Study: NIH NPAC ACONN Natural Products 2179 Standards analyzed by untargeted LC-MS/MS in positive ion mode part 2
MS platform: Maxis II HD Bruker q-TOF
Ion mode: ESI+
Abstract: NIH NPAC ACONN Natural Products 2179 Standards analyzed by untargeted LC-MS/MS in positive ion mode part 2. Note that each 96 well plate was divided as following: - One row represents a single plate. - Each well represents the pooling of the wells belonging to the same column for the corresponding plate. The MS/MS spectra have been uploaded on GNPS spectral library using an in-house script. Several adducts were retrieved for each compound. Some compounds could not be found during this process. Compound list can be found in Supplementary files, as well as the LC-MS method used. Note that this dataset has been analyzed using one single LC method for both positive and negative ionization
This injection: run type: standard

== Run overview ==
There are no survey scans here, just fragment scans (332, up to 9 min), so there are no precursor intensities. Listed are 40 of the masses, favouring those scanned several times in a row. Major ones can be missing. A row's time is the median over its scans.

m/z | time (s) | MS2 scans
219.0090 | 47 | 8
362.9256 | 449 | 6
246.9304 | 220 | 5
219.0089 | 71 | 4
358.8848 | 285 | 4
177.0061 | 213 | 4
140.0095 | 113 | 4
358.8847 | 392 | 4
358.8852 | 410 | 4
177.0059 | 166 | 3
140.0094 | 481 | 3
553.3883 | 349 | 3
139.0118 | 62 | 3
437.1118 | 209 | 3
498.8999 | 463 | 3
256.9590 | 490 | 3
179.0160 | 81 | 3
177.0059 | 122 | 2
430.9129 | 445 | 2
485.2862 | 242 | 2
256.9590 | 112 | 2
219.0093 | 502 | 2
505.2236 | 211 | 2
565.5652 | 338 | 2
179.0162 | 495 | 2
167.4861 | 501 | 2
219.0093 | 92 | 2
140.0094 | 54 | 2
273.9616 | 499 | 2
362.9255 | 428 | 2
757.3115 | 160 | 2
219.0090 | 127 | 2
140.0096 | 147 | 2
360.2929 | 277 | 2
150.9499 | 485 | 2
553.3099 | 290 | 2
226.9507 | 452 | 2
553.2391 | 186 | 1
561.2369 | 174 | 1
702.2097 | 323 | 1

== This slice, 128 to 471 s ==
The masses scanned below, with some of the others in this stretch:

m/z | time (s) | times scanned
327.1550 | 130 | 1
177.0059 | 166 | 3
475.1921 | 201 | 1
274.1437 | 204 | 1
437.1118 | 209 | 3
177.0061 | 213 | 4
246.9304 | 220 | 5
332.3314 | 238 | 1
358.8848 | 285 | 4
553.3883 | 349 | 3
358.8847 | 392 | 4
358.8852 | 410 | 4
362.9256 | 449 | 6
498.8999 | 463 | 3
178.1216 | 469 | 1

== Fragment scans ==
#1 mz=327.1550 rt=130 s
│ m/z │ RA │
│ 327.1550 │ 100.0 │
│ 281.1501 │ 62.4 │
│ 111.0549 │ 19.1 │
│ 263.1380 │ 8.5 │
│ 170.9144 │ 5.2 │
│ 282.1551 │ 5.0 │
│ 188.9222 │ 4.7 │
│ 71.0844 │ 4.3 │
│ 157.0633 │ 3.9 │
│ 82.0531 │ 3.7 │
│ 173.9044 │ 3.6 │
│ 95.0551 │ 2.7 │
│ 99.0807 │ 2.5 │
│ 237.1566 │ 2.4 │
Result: Composition C15H23N2O6+; not identified further. (p = 0.98)

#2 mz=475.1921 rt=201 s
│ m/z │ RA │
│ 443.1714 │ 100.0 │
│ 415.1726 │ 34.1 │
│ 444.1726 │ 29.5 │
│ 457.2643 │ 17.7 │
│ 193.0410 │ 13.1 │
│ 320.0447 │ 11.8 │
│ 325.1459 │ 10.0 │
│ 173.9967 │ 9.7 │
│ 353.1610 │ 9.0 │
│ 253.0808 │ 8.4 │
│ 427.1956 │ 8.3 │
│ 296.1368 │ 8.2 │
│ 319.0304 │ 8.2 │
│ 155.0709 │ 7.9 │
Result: C23H32O9, seen as [M+Na]+; assigned to CCCC=CC=CCCc1cc(O)c(C2OC(CO)C(O)C(O)C2O)c(O)c1C(=O)OC. (p = 1.00).
Structure candidates for C23H32O9 [M+Na]+, most likely first: CCCC=CC=CCCc1cc(O)c(C2OC(CO)C(O)C(O)C2O)c(O)c1C(=O)OC (1.00) | none of these (0.00)

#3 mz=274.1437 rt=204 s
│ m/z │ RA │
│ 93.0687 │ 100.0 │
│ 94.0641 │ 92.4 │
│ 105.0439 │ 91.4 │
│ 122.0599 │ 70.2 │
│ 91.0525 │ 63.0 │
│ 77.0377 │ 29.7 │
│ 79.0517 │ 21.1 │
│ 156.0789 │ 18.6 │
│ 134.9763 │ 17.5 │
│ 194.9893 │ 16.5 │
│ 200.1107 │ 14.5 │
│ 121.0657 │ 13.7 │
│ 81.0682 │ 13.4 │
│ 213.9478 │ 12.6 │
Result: Composition C16H20NO3+; not identified further. (p = 0.96)

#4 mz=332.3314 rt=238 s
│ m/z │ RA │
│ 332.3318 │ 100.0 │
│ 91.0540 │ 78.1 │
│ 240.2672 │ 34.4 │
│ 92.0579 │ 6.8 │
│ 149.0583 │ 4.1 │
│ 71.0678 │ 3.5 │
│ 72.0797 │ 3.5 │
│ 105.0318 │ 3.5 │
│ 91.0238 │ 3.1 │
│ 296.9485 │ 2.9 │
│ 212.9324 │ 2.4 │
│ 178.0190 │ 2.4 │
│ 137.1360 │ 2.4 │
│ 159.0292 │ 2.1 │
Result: Composition C23H42N+; not identified further. (p = 1.00) Likely class: Benzene and substituted derivatives.

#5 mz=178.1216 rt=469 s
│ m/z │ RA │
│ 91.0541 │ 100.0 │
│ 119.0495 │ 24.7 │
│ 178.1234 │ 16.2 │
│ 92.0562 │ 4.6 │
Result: Composition C11H16NO+; not identified further. (p = 0.99).
Structure candidates for C11H16NO [M]+, most likely first: (2-formylphenyl)methyl-trimethylazanium, C[N+](C)(C)Cc1ccccc1C=O (0.21) | (4-formylphenyl)methyl-trimethylazanium, C[N+](C)(C)Cc1ccc(C=O)cc1 (0.21) | trimethyl-(2-oxo-1-phenylethyl)azanium, C[N+](C)(C)C(C=O)c1ccccc1 (0.05) | trimethyl(phenacyl)azanium, C[N+](C)(C)CC(=O)c1ccccc1 (0.05) | none of these (0.48)

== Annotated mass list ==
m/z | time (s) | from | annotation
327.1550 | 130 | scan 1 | C15H23N2O6+
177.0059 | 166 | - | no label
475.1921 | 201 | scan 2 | CCCC=CC=CCCc1cc(O)c(C2OC(CO)C(O)C(O)C2O)c(O)c1C(=O)OC, C23H32O9 [M+Na]+
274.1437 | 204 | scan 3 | C16H20NO3+
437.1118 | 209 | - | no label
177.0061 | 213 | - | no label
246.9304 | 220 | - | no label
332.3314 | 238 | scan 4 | C23H42N+
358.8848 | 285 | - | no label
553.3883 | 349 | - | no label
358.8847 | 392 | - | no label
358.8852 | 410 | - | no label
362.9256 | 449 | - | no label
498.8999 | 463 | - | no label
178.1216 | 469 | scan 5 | C11H16NO+